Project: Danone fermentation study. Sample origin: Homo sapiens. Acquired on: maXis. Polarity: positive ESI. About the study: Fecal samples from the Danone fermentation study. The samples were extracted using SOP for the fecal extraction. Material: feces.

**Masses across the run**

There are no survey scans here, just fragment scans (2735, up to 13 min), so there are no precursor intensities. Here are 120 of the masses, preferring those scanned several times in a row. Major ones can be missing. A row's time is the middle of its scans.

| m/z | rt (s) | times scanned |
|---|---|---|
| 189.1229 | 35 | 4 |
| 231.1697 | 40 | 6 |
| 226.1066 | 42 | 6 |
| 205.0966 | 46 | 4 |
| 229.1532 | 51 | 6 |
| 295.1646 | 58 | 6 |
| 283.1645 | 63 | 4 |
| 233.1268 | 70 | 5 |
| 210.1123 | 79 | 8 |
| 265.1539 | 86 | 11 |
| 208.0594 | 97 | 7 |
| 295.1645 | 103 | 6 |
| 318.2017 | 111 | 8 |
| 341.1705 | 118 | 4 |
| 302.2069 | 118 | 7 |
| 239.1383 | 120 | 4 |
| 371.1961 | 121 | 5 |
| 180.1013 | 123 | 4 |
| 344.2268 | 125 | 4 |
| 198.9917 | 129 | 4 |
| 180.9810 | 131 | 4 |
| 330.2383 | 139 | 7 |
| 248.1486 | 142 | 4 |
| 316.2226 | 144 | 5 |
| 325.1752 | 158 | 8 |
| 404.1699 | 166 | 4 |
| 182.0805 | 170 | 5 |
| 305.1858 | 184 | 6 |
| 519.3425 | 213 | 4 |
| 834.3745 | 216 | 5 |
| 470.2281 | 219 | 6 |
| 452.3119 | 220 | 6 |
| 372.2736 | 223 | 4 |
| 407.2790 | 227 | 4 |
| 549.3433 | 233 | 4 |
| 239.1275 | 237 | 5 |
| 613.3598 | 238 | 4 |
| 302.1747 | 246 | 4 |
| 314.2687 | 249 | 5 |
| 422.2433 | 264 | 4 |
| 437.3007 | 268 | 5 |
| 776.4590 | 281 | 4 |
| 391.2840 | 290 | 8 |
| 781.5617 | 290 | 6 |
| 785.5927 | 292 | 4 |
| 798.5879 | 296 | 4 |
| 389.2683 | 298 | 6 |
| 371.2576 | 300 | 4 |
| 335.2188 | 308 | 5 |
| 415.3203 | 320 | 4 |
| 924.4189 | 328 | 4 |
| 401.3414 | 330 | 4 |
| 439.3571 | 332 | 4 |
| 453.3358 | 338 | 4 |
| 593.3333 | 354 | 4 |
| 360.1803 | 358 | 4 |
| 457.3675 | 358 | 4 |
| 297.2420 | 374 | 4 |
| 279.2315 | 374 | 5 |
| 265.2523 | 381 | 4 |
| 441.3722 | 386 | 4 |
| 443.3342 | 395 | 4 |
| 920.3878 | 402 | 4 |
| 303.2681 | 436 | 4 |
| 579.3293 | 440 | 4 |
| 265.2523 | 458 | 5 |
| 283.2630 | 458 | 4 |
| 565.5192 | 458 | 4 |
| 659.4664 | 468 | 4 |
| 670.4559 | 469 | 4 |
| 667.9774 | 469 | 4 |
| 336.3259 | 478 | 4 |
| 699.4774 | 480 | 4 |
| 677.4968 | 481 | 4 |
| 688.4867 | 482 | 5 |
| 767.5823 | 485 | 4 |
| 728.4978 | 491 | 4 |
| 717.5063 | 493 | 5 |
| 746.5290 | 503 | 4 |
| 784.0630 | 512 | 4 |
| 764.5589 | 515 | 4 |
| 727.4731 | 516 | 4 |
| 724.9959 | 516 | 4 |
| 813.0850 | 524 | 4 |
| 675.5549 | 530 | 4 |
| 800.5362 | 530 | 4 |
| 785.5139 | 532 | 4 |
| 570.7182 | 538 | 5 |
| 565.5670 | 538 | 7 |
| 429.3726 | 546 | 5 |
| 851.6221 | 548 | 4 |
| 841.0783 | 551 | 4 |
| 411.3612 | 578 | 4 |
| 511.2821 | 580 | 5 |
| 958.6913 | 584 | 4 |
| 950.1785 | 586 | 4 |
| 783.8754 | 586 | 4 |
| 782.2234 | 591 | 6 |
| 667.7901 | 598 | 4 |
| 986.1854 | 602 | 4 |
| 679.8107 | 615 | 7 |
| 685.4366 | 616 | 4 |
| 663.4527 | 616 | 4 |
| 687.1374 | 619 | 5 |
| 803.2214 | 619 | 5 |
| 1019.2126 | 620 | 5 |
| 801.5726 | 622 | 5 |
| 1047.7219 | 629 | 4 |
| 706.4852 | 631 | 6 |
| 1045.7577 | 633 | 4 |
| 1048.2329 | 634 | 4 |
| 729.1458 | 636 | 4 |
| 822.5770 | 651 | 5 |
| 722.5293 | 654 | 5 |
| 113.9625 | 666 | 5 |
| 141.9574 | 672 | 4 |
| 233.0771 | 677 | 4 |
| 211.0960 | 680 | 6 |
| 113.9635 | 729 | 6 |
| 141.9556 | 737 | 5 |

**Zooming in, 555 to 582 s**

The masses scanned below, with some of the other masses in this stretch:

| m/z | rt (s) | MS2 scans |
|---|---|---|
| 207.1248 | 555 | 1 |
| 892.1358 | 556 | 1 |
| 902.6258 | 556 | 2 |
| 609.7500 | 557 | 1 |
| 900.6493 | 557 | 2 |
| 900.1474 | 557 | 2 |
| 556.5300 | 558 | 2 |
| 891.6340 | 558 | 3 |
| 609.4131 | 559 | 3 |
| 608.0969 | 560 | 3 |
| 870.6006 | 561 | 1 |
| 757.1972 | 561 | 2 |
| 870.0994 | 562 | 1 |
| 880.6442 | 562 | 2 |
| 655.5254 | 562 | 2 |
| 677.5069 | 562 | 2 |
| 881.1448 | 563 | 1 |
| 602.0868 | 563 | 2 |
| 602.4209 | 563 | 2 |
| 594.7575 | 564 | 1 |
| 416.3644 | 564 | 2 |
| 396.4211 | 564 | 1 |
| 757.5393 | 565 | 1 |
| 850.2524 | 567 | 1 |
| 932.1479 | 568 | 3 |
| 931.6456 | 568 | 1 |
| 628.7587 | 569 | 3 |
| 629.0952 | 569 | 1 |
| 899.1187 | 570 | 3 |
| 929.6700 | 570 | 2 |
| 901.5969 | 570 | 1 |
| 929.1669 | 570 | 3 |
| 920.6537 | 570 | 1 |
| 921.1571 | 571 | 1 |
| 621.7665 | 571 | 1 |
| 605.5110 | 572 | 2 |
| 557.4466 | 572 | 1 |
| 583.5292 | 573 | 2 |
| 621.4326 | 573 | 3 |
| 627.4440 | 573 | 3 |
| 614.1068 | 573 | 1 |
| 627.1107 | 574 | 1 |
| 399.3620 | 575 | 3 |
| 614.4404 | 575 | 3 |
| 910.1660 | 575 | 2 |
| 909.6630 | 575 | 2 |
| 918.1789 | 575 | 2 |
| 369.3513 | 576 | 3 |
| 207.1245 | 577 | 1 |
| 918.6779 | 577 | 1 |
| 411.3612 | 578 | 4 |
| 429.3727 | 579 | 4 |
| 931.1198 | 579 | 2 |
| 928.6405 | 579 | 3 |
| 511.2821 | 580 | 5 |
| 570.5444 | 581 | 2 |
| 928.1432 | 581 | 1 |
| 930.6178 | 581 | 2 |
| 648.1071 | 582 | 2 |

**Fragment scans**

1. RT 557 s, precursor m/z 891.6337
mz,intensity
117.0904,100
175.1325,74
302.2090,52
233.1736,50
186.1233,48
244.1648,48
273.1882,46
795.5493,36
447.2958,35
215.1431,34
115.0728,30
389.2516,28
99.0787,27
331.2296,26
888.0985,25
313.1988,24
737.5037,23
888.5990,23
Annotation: Fragments with one fitting formula: 117.0904 C6H13O2+. No confident formula. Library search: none.

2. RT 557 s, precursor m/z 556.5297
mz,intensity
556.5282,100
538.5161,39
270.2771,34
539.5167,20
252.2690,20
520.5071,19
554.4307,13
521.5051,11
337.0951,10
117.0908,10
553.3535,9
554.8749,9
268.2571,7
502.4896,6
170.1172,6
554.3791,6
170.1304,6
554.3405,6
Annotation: Tentatively the lipid Cer 34:0;O3 (C34H69NO4, [M+H]+).

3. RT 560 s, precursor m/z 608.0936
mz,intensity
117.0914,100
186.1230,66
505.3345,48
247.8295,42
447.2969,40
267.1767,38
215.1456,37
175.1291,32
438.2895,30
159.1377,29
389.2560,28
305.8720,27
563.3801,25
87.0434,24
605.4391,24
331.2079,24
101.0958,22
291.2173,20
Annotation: Fragments with one fitting formula: 159.1377 C9H19O2+, 101.0958 C6H13O+, 87.0434 C4H7O2+. No confident formula. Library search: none.

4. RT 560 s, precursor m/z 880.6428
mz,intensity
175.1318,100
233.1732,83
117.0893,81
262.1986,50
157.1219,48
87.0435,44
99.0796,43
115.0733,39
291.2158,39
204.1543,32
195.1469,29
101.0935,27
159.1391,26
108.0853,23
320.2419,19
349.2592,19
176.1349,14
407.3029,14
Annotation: Fragments with one fitting formula: 157.1219 C9H17O2+, 99.0796 C6H11O+, 87.0435 C4H7O2+. No confident formula. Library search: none.

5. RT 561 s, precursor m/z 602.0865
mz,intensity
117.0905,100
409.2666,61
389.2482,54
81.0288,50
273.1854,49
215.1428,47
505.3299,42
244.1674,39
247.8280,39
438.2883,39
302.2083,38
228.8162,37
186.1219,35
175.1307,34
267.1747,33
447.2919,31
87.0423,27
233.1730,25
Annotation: Fragments with one fitting formula: 117.0905 C6H13O2+. No confident formula. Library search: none.

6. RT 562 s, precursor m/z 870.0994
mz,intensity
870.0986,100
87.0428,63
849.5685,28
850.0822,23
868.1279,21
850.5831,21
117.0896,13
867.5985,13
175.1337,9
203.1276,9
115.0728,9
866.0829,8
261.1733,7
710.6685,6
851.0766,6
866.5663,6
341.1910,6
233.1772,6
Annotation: No confident formula. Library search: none.

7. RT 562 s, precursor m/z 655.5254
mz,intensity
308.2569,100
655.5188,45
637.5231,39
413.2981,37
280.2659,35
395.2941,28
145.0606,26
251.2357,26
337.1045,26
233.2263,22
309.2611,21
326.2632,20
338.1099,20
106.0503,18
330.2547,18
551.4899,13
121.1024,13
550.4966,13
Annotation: C37H71N2O7+; most likely C37H70N2O7 as [M+H]+. No structure assigned.

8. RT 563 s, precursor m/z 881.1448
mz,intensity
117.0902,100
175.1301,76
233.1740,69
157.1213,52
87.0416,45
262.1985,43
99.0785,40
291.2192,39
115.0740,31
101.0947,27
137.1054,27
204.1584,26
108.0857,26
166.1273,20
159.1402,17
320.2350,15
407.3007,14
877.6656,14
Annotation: Fragments with one fitting formula: 157.1213 C9H17O2+, 117.0902 C6H13O2+. No confident formula. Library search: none.

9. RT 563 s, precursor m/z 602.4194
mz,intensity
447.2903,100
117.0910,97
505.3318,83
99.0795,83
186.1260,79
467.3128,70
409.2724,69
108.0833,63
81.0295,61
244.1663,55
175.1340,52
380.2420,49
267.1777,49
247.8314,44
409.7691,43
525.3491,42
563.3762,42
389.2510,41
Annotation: Fragments with one fitting formula: 117.0910 C6H13O2+. No confident formula. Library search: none.

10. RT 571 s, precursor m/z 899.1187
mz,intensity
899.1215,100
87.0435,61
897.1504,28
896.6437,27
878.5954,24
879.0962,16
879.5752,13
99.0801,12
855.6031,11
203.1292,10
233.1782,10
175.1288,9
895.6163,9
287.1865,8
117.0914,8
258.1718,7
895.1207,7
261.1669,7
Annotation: Fragments with one fitting formula: 99.0801 C6H11O+, 87.0435 C4H7O2+. No confident formula. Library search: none.

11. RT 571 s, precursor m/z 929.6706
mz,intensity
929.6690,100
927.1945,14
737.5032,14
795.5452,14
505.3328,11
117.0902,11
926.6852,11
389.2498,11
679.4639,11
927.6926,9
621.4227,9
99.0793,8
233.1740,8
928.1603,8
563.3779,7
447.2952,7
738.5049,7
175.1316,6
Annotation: Fragments with one fitting formula: 117.0902 C6H13O2+. No confident formula. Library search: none.

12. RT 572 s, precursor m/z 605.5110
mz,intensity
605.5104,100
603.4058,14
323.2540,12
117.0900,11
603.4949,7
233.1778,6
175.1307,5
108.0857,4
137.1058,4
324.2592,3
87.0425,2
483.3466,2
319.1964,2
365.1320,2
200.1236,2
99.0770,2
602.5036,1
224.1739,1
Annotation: Composition C36H70NaO5+; not identified further. This ion alone may not settle the call.

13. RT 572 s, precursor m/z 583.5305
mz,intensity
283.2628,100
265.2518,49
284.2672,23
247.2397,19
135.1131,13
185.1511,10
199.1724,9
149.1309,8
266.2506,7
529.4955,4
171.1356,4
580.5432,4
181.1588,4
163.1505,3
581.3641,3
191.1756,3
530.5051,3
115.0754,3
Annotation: Composition C36H71O5+; not identified further. A better scan would help confirm this.

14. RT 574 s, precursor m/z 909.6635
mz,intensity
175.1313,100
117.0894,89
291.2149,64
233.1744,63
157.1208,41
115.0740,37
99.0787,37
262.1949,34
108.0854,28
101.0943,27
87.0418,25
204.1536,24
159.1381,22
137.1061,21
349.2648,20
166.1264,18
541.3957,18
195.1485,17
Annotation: Fragments with one fitting formula: 137.1061 C8H13N2+. No confident formula. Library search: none.

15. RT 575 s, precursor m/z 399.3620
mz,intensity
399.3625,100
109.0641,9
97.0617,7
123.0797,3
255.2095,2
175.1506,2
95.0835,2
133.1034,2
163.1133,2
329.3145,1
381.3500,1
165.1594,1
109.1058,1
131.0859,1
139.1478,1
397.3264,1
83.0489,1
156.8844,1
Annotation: Mass differences fit H2O to 381.3500. Fragments with one fitting formula: 139.1478 C10H19+, 123.0797 C8H11O+, 109.0641 C7H9O+, 83.0489 C5H7O+. No confident formula. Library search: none.

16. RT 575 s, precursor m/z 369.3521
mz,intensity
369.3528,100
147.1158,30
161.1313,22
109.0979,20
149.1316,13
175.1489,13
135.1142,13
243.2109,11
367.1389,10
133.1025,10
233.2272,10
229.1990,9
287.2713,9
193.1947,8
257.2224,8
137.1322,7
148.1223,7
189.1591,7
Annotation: Fragments with one fitting formula: 161.1313 C12H17+, 149.1316 C11H17+, 147.1158 C11H15+, 137.1322 C10H17+. No confident formula. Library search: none.

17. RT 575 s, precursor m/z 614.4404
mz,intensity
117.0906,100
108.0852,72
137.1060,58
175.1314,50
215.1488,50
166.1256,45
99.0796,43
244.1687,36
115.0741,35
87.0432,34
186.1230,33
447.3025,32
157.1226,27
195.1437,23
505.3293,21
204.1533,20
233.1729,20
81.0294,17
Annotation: Fragments with one fitting formula: 137.1060 C8H13N2+, 117.0906 C6H13O2+, 99.0796 C6H11O+, 87.0432 C4H7O2+. No confident formula. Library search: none.

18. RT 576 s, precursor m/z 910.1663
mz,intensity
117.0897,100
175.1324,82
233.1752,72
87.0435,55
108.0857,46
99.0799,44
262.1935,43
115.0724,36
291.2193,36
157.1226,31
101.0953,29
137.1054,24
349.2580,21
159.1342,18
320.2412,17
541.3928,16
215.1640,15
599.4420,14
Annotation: Fragments with one fitting formula: 101.0953 C6H13O+, 99.0799 C6H11O+, 87.0435 C4H7O2+. No confident formula. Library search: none.

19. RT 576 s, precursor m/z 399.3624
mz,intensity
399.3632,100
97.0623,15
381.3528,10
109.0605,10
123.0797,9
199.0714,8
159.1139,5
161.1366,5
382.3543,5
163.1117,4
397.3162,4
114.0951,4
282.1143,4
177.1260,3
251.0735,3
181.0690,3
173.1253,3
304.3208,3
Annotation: Fragments with one fitting formula: 123.0797 C8H11O+. No confident formula. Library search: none.

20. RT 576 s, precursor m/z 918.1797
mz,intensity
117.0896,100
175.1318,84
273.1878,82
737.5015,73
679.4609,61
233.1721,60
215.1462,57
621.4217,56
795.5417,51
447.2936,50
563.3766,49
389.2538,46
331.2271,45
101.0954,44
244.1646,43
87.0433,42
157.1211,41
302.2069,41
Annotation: Fragments with one fitting formula: 157.1211 C9H17O2+, 101.0954 C6H13O+, 87.0433 C4H7O2+. No confident formula. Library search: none.

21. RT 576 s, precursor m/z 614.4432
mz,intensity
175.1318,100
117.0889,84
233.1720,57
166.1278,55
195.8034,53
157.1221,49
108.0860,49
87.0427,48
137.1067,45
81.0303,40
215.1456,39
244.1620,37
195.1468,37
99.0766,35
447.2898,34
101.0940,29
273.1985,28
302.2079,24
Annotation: Fragments with one fitting formula: 157.1221 C9H17O2+, 137.1067 C8H13N2+. No confident formula. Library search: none.

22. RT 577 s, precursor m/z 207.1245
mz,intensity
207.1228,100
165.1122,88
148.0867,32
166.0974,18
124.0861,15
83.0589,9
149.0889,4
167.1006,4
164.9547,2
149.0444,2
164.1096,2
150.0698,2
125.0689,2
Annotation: C10H15N4O+; most likely C10H14N4O as [M+H]+. No structure assigned.
Peak assignments:
  124.0861 = C6H10N3+ (C4H5NO lost)
  148.0867 = C8H10N3+ (C2H5NO lost)
  165.1122 = C8H13N4+ (C2H2O lost)
  166.0974 = C8H12N3O+ (C2H3N lost)
  207.1228 = C10H15N4O+ (precursor)

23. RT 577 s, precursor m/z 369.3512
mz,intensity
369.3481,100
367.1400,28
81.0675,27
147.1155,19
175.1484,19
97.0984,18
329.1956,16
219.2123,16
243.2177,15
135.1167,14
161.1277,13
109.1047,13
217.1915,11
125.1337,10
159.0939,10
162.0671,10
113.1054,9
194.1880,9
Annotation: Composition C27H45+; not identified further. A better scan would help confirm this.

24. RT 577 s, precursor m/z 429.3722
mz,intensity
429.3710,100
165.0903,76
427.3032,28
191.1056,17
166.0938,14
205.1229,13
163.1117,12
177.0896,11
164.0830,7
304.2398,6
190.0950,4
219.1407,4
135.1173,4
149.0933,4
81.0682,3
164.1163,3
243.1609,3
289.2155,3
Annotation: Composition C29H49O2+; not identified further.
Peak assignments:
  163.1117 = C11H15O+
  165.0903 = C10H13O2+
  177.0896 = C11H13O2+
  191.1056 = C12H15O2+
  289.2155 = C19H29O2+ (C10H20 lost)
  429.3710 = C29H49O2+ (precursor)

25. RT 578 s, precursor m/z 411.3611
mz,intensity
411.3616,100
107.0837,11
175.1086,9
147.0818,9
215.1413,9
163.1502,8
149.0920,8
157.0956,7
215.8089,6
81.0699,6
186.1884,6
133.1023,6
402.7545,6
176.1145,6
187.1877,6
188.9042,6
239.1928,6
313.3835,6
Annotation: Composition C29H47O+; not identified further. A better scan would help confirm this.

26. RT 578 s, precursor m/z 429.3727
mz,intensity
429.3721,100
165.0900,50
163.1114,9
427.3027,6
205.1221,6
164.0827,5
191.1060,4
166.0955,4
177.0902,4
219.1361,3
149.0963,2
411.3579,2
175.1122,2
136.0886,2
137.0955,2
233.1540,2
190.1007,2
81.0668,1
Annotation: C29H49O2+; most likely C29H48O2 as [M+H]+. No structure assigned. Likely class: Prenol lipids.
Peak assignments:
  149.0963 = C10H13O+
  163.1114 = C11H15O+
  165.0900 = C10H13O2+
  177.0902 = C11H13O2+
  191.1060 = C12H15O2+
  205.1221 = C13H17O2+
  219.1361 = C14H19O2+
  429.3721 = C29H49O2+ (precursor)

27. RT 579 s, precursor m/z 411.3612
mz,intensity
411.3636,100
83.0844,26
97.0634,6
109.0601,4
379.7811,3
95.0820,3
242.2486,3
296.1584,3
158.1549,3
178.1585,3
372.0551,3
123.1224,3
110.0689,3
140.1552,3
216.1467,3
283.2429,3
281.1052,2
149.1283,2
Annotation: Fragments with one fitting formula: 149.1283 C6H17N2O2+, 83.0844 C6H11+. No confident formula. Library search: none.

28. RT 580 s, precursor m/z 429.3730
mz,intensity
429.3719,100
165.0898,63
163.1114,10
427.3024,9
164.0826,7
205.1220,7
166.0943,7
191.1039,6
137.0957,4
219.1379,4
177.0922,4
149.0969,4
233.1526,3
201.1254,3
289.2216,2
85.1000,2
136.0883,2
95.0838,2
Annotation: C29H49O2+; most likely C29H48O2 as [M+H]+. No structure assigned.
Peak assignments:
  137.0957 = C9H13O+
  163.1114 = C11H15O+
  164.0826 = C10H12O2+•
  165.0898 = C10H13O2+
  201.1254 = C14H17O+
  205.1220 = C13H17O2+
  233.1526 = C15H21O2+ (C14H28 lost)
  429.3719 = C29H49O2+ (precursor)

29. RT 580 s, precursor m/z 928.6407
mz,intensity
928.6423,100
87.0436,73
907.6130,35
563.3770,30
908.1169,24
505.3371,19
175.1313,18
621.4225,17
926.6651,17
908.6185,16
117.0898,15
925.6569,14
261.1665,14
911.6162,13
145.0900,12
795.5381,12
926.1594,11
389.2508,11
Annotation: Fragments with one fitting formula: 87.0436 C4H7O2+. No confident formula. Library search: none.

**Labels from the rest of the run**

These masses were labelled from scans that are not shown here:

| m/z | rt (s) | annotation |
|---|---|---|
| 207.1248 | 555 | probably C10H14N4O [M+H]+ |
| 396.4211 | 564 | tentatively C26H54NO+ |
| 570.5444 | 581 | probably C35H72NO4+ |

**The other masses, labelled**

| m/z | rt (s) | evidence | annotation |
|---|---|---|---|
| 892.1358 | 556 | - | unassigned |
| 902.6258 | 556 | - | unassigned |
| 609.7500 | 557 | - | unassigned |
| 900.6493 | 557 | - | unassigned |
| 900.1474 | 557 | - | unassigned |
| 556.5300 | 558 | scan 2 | tentatively Cer 34:0;O3, C34H69NO4 [M+H]+ |
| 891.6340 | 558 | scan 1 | unassigned |
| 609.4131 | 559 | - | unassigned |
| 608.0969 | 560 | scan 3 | unassigned |
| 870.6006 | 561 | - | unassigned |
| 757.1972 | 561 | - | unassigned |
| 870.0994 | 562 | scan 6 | unassigned |
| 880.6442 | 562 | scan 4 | unassigned |
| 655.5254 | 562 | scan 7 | probably C37H70N2O7 [M+H]+ |
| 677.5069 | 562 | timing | probably [M+Na]+ of the molecule that gives 655.5254 (C37H70N2O7) |
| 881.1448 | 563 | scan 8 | unassigned |
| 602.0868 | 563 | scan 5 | unassigned |
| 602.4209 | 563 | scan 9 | unassigned |
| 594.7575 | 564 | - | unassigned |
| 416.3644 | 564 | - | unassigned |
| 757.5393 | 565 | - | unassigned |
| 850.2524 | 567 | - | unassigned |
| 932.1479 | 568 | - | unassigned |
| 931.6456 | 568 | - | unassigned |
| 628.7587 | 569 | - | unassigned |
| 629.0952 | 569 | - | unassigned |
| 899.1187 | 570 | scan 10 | unassigned |
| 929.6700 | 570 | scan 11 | unassigned |
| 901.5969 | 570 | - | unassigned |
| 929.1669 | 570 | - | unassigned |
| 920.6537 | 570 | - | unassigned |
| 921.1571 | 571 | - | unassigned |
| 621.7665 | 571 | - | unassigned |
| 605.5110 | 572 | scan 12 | probably C36H70NaO5+ |
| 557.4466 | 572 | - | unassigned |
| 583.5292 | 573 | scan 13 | probably C36H71O5+ |
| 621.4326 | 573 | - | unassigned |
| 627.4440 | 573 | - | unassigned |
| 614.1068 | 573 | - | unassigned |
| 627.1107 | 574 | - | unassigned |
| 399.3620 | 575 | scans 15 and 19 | unassigned |
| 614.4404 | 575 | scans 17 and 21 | unassigned |
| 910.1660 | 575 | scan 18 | unassigned |
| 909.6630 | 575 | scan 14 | unassigned |
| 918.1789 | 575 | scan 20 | unassigned |
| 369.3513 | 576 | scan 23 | probably C27H45+ |
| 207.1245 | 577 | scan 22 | probably C10H14N4O [M+H]+ |
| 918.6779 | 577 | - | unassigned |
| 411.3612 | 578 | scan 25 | probably C29H47O+ |
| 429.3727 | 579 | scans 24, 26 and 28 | probably C29H48O2 [M+H]+ |
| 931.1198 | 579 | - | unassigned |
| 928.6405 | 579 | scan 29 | unassigned |
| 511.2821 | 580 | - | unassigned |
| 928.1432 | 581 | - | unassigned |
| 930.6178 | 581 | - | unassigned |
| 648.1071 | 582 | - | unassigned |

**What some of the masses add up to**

- At 562 s, 2 masses probably come from one molecule, C37H70N2O7: 655.5254 [M+H]+ and 677.5069 [M+Na]+.